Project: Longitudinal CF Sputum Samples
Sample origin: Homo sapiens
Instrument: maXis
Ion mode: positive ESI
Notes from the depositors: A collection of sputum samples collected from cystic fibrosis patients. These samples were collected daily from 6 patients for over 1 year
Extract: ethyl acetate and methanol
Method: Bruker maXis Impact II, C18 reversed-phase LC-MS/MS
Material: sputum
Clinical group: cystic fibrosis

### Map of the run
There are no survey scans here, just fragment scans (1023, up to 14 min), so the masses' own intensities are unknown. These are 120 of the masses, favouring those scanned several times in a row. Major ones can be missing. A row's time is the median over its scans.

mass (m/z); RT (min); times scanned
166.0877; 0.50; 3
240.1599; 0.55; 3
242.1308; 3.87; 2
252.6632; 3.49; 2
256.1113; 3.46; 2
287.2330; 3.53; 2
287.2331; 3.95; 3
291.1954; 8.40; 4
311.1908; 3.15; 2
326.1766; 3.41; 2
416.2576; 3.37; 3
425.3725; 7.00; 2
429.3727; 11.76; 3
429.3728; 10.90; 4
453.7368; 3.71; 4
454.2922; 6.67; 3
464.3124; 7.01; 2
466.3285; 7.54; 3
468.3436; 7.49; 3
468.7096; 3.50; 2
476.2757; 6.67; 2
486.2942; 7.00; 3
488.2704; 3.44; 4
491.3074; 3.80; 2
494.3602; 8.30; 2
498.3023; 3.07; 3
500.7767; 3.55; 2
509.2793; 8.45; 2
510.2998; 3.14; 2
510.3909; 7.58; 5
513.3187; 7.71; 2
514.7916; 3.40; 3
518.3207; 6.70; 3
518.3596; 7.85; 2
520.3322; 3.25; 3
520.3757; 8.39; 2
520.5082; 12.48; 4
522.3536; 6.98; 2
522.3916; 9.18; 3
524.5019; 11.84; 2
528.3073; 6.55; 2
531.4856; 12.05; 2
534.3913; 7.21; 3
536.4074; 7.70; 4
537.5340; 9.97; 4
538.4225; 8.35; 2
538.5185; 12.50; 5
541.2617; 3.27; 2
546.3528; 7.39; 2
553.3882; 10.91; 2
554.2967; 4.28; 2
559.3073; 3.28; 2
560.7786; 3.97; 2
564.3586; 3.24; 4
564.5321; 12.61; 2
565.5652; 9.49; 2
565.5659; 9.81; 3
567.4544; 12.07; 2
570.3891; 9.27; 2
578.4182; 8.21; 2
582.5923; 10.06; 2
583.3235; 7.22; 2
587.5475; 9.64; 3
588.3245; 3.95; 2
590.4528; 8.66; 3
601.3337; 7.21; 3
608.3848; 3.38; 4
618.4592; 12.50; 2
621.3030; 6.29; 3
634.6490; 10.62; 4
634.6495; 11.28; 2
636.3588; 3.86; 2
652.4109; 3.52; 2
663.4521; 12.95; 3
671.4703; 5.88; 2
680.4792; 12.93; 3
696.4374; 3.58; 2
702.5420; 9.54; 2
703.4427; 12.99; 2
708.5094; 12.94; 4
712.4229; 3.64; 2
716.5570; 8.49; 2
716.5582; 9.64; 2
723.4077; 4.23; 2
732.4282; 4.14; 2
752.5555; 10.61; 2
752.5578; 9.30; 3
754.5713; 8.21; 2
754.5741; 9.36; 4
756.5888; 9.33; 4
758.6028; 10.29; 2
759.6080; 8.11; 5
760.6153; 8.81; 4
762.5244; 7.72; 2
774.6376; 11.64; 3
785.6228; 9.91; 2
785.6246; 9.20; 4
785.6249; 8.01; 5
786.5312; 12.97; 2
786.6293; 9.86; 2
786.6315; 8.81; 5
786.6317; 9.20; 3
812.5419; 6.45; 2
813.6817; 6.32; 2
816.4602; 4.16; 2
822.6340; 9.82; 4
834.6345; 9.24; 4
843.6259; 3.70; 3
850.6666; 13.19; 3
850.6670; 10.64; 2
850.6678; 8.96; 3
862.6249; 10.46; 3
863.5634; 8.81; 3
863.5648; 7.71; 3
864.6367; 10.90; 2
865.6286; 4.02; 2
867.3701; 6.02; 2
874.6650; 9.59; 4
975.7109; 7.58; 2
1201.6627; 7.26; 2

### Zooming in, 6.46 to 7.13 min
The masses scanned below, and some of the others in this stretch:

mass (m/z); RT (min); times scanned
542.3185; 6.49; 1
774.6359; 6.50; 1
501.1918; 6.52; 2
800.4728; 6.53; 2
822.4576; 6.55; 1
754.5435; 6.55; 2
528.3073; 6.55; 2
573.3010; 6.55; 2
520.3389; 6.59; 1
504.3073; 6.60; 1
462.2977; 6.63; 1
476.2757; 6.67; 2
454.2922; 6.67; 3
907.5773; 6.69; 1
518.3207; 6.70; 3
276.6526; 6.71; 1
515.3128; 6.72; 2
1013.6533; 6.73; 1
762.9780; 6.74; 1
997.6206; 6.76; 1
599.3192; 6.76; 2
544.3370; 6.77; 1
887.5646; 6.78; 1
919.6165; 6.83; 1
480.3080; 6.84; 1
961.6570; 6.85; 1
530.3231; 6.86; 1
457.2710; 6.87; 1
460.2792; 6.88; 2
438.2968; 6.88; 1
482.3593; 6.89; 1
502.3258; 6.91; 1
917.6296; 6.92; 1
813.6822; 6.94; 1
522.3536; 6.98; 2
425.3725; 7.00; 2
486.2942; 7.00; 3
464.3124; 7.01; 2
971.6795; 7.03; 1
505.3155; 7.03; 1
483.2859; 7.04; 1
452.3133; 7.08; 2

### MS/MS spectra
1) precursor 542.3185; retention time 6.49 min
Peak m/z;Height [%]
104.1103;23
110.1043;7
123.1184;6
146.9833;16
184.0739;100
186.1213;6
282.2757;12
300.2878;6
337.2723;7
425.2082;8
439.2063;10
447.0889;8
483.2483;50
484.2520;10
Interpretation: Ion formula probably C26H50NNaO7P+. This scan alone may not settle the call. (p = 0.78).
Assigned peaks:
  123.1184 C9H15+
  146.9833 C2H5NaO4P+
  337.2723 C19H38NaO3+
  425.2082 C20H35NaO6P+
  483.2483 C23H41NaO7P+ loss of C3H9N

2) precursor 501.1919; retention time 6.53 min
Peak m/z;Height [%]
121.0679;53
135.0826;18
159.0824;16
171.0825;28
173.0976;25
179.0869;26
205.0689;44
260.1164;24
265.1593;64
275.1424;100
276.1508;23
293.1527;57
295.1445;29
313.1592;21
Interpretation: Tentatively Fluticasone propionate, CCC(=O)OC1(C(=O)SCF)C(C)CC2C3CC(F)C4=CC(=O)C=CC4(C)C3(F)C(O)CC21C (C25H31F3O5S, [M+H]+). (p = 0.65). Likely class: Steroids and steroid derivatives.
Chance of each structure for C25H31F3O5S [M+H]+:
  Fluticasone propionate, CCC(=O)OC1(C(=O)SCF)C(C)CC2C3CC(F)C4=CC(=O)C=CC4(C)C3(F)C(O)CC21C, p=65%
  none of these, p=35%
Assigned peaks:
  121.0679 C5H13OS+
  135.0826 C6H12FO2+
  159.0824 C8H12FO2+
  171.0825 C9H12FO2+
  265.1593 C19H21O+
  293.1527 C18H20F3+
  313.1592 C23H21O+

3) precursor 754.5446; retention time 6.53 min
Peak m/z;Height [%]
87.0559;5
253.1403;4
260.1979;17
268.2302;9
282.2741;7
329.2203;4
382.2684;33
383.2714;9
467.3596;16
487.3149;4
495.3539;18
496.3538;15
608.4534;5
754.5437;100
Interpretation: Low-mass fragments fit 87.0559 C3H7N2O+.

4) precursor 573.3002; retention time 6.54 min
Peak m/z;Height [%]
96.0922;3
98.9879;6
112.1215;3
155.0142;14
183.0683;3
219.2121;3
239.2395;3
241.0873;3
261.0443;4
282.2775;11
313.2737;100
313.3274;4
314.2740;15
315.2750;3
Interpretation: A weak lead: LPI 16:0, C25H49O12P, [M+H]+. This scan alone may not settle the call. (p = 0.68).
Assigned peaks:
  313.2737 C19H37O3+

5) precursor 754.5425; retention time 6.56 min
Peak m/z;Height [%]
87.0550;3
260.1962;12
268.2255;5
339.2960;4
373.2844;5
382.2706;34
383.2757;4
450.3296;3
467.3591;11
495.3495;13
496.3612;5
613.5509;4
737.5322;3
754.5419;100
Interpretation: Low-mass fragments fit 87.0550 C3H7N2O+.

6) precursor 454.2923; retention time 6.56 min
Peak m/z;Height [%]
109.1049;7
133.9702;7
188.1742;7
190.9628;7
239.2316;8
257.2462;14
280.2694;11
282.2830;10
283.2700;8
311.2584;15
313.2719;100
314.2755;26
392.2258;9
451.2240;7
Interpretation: The ion is C21H45NO7P+. This scan alone may not settle the call.

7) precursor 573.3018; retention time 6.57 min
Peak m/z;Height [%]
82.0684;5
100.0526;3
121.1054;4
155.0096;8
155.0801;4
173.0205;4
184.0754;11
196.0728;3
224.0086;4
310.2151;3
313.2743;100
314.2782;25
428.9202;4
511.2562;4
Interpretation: A weak lead: LPI 16:0, C25H49O12P, [M+H]+. This scan alone may not settle the call. (p = 0.69).
Assigned peaks:
  313.2743 C19H37O3+

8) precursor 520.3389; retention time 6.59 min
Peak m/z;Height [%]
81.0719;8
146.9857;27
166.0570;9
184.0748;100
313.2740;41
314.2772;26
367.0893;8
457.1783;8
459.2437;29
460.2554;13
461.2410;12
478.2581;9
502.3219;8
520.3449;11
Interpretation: A weak lead: LPC 18:2, C26H50NO7P, [M+H]+. (p = 0.58).
Assigned peaks:
  146.9857 C4H4O4P+
  184.0748 C5H15NO4P+
  313.2740 C19H37O3+
  520.3449 C26H51NO7P+ precursor

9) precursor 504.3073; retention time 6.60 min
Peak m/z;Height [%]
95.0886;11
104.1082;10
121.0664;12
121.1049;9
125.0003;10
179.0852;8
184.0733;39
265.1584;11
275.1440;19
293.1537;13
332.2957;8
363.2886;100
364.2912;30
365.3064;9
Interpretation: The ion is C25H47NO7P+.

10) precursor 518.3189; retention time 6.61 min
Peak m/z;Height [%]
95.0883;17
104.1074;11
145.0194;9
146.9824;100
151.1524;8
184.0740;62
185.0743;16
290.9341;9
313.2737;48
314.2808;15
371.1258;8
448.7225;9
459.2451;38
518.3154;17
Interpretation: A weak lead: LPC 16:0, C24H50NO7P, [M+Na]+. (p = 0.66).
Assigned peaks:
  104.1074 C5H14NO+
  146.9824 C2H5NaO4P+
  313.2737 C19H37O3+

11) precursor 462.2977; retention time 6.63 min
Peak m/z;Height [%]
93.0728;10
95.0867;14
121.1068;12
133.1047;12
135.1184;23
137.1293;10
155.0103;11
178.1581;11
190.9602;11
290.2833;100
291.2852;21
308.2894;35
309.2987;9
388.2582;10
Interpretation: Ion formula probably C23H45NO6P+. This scan alone may not settle the call.

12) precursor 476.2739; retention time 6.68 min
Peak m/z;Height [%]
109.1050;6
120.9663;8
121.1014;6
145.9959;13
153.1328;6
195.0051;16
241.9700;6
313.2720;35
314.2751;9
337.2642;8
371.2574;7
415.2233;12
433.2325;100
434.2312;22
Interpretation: Likely the lipid LPE 16:0 (C21H44NO7P, [M+Na]+). (p = 0.74).
Assigned peaks:
  121.1014 C9H13+
  371.2574 C17H40O6P+
  415.2233 C19H37NaO6P+ loss of C2H7NO
  433.2325 C19H39NaO7P+ loss of C2H5N
  434.2312 C18H38NNaO7P+ loss of C3H6

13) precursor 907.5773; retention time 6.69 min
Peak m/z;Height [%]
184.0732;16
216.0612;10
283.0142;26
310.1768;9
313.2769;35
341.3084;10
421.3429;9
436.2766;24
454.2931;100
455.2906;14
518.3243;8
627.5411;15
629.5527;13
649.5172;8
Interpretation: Comes out with scan 12, and the two masses fit one molecule, C21H44NO7P, as [M+Na]+ there and [2M+H]+ here. That would make the ion C42H89N2O14P2+.
Assigned peaks:
  184.0732 C5H15NO4P+
  421.3429 C25H45N2O3+
  649.5172 C36H74O7P+

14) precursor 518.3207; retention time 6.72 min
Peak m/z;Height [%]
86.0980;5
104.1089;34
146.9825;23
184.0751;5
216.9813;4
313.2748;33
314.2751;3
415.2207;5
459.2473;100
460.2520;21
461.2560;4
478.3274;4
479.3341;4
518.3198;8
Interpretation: The ion is C24H50NNaO7P+. This scan alone may not settle the call.

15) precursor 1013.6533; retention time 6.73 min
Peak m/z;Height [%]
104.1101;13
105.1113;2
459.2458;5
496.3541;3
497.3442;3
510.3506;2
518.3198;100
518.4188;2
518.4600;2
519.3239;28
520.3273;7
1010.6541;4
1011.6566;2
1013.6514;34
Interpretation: Elutes with scan 10, and together they fit one molecule, C24H50NO7P, as [M+Na]+ there and [2M+Na]+ here. So this ion is probably C48H100N2NaO14P2+.

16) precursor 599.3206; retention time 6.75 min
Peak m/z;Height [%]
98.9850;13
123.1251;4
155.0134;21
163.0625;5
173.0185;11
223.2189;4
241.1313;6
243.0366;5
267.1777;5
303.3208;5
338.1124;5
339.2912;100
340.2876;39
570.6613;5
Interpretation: A weak lead: LPI 18:1, C27H51O12P, [M+H]+. (p = 0.58).
Assigned peaks:
  98.9850 H4O4P+
  339.2912 C21H39O3+

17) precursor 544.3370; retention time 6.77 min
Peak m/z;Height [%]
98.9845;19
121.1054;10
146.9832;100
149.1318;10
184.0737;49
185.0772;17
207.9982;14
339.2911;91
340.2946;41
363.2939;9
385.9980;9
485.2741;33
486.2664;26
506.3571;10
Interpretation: A weak lead: LPC 18:1, C26H52NO7P, [M+Na]+. (p = 0.60).
Assigned peaks:
  146.9832 C2H5NaO4P+
  207.9982 C3H8NNaO6P+
  339.2911 C21H39O3+

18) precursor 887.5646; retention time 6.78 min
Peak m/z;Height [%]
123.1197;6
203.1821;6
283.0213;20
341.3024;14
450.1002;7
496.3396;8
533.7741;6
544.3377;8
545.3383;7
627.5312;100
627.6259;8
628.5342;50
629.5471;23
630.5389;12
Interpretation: Likely the lipid PI 38:4 (C47H83O13P, [M+H]+). (p = 0.74).
Assigned peaks:
  283.0213 C8H12O9P+

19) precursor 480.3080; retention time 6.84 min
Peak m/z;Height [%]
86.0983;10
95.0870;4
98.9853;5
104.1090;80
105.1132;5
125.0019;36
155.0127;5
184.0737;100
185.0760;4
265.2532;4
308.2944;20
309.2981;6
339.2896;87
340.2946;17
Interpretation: The ion is C23H47NO7P+. (p = 0.97). Likely class: Glycerophospholipids. This scan alone may not settle the call.
Assigned peaks:
  98.9853 H4O4P+
  184.0737 C5H15NO4P+
  265.2532 C18H33O+
  339.2896 C21H39O3+

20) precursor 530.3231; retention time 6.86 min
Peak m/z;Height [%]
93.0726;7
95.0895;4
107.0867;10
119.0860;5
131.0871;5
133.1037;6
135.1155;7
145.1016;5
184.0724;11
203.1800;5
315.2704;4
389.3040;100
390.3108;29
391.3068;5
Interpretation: The ion is C27H49NO7P+. This scan alone may not settle the call.

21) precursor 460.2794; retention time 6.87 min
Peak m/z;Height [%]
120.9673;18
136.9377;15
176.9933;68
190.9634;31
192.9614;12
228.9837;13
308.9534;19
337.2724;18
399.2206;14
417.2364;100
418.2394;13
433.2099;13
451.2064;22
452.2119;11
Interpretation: Ion formula probably C21H44NNaO6P+.

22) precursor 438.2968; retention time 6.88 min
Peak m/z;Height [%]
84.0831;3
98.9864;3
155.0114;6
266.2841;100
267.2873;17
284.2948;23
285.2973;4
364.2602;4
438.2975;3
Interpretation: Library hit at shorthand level: LPE O-16:1 | C21H44NO6P | [M+H]+.
Assigned peaks:
  155.0114 C3H8O5P+
  266.2841 C18H36N+
  284.2948 C18H38NO+
  438.2975 C21H45NO6P+ precursor

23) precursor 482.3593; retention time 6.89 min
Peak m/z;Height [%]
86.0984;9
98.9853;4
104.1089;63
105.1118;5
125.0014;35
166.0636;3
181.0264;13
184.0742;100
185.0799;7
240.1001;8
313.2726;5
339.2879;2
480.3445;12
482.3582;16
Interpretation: Ion formula probably C24H53NO6P+. (p = 0.88). Likely class: Glycerophospholipids. Another ion of the same compound would help confirm this.
Assigned peaks:
  98.9853 H4O4P+
  125.0014 C2H6O4P+
  181.0264 C5H10O5P+
  184.0742 C5H15NO4P+
  240.1001 C8H19NO5P+
  482.3582 C24H53NO6P+ precursor

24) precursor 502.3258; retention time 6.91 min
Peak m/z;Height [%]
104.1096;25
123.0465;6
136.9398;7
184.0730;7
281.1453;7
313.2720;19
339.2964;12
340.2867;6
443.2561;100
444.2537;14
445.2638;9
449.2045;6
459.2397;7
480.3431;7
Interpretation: A weak lead: LPC O-16:1, C24H50NO6P, [M+Na]+. (p = 0.58).
Assigned peaks:
  340.2867 C20H38NO3+
  443.2561 C21H41NaO6P+ loss of C3H9N

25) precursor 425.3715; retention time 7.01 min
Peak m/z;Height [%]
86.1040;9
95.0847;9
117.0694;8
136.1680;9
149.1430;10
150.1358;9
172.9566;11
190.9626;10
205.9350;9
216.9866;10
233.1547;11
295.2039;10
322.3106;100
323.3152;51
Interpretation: C25H49N2O3+; most likely C25H48N2O3 as [M+H]+. No structure assigned. This scan alone may not settle the call. (p = 0.83).
Chance of each structure:
  CCCCCCCCC=CCCCCCCCC(=O)NCCC[N+](C)(C)CC(=O)[O-] as [M+H]+, p=29%
  CCCCCCCCC=CCCCCCCCC(=O)NCCC[N+](C)(C)CC(=O)O as [M]+, p=9%
  none of these, p=62%
Assigned peaks:
  233.1547 C15H21O2+
  322.3106 C21H40NO+

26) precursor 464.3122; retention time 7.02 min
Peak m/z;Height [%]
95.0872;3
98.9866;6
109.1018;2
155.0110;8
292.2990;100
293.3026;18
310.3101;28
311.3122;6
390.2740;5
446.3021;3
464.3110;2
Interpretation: The ion is C23H47NO6P+. This scan alone may not settle the call.

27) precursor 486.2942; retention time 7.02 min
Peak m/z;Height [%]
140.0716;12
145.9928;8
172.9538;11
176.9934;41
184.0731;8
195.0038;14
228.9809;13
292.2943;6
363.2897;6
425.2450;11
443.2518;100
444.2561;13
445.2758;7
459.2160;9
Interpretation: The ion is C23H46NNaO6P+.

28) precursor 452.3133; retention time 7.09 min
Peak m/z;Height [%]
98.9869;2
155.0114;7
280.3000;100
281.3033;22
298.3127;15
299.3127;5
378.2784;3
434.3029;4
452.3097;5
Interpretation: A weak lead: LPE O-17:1, C22H46NO6P, [M+H]+. (p = 0.63).
Assigned peaks:
  155.0114 C3H8O5P+
  280.3000 C19H38N+
  298.3127 C19H40NO+

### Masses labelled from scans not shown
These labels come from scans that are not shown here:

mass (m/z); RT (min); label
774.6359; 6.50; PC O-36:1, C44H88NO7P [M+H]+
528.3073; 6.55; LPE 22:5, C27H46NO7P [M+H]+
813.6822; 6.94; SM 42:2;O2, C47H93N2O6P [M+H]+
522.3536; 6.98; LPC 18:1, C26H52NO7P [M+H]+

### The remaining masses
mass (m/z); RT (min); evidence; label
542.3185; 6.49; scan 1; tentatively C26H50NNaO7P+
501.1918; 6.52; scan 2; tentatively Fluticasone propionate, C25H31F3O5S [M+H]+
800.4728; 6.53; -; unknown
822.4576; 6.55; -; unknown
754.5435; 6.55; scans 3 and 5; unknown
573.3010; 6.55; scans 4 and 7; tentatively LPI 16:0, C25H49O12P [M+H]+
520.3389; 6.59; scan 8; tentatively LPC 18:2, C26H50NO7P [M+H]+
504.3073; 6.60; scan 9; probably C25H47NO7P+
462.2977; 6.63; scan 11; tentatively C23H45NO6P+
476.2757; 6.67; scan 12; likely LPE 16:0, C21H44NO7P [M+Na]+
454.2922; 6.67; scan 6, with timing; probably [M+H]+ of the molecule that gives 476.2757 (likely LPE 16:0)
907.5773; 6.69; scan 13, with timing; probably [2M+H]+ of the molecule that gives 476.2757 (likely LPE 16:0)
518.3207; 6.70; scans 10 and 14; tentatively LPC 16:0, C24H50NO7P [M+Na]+
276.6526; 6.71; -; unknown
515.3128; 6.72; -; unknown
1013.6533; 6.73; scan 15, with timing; probably [2M+Na]+ of the molecule that gives 518.3207 (tentatively LPC 16:0)
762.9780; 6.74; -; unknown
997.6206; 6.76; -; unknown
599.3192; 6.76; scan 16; tentatively LPI 18:1, C27H51O12P [M+H]+
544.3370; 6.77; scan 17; tentatively LPC 18:1, C26H52NO7P [M+Na]+
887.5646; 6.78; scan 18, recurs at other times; likely PI 38:4, C47H83O13P [M+H]+ (perhaps background, or a peak's tail)
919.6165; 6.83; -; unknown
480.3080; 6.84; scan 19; probably C23H47NO7P+
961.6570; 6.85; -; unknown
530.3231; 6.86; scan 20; probably C27H49NO7P+
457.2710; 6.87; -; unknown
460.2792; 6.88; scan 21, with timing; probably [M+Na]+ of the molecule that gives 438.2968 (putatively LPE O-16:1)
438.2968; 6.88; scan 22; putatively LPE O-16:1, C21H44NO6P [M+H]+
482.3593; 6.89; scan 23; tentatively C24H53NO6P+
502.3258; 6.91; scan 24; tentatively LPC O-16:1, C24H50NO6P [M+Na]+
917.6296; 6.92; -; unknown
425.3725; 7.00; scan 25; probably C25H48N2O3 [M+H]+
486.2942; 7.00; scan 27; probably C23H46NNaO6P+
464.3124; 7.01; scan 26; probably C23H47NO6P+
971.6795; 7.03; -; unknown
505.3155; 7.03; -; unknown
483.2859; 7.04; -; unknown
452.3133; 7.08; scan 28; tentatively LPE O-17:1, C22H46NO6P [M+H]+

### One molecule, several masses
- At 6.67 min, 3 masses probably come from one molecule, likely LPE 16:0 (C21H44NO7P): 476.2757 [M+Na]+, 454.2922 [M+H]+ and 907.5773 [2M+H]+.
- At 6.70 min, 2 masses probably come from one molecule, tentatively LPC 16:0 (C24H50NO7P): 518.3207 [M+Na]+ and 1013.6533 [2M+Na]+.
- At 6.88 min, 2 masses probably come from one molecule, putatively LPE O-16:1 (C21H44NO6P): 438.2968 [M+H]+ and 460.2792 [M+Na]+.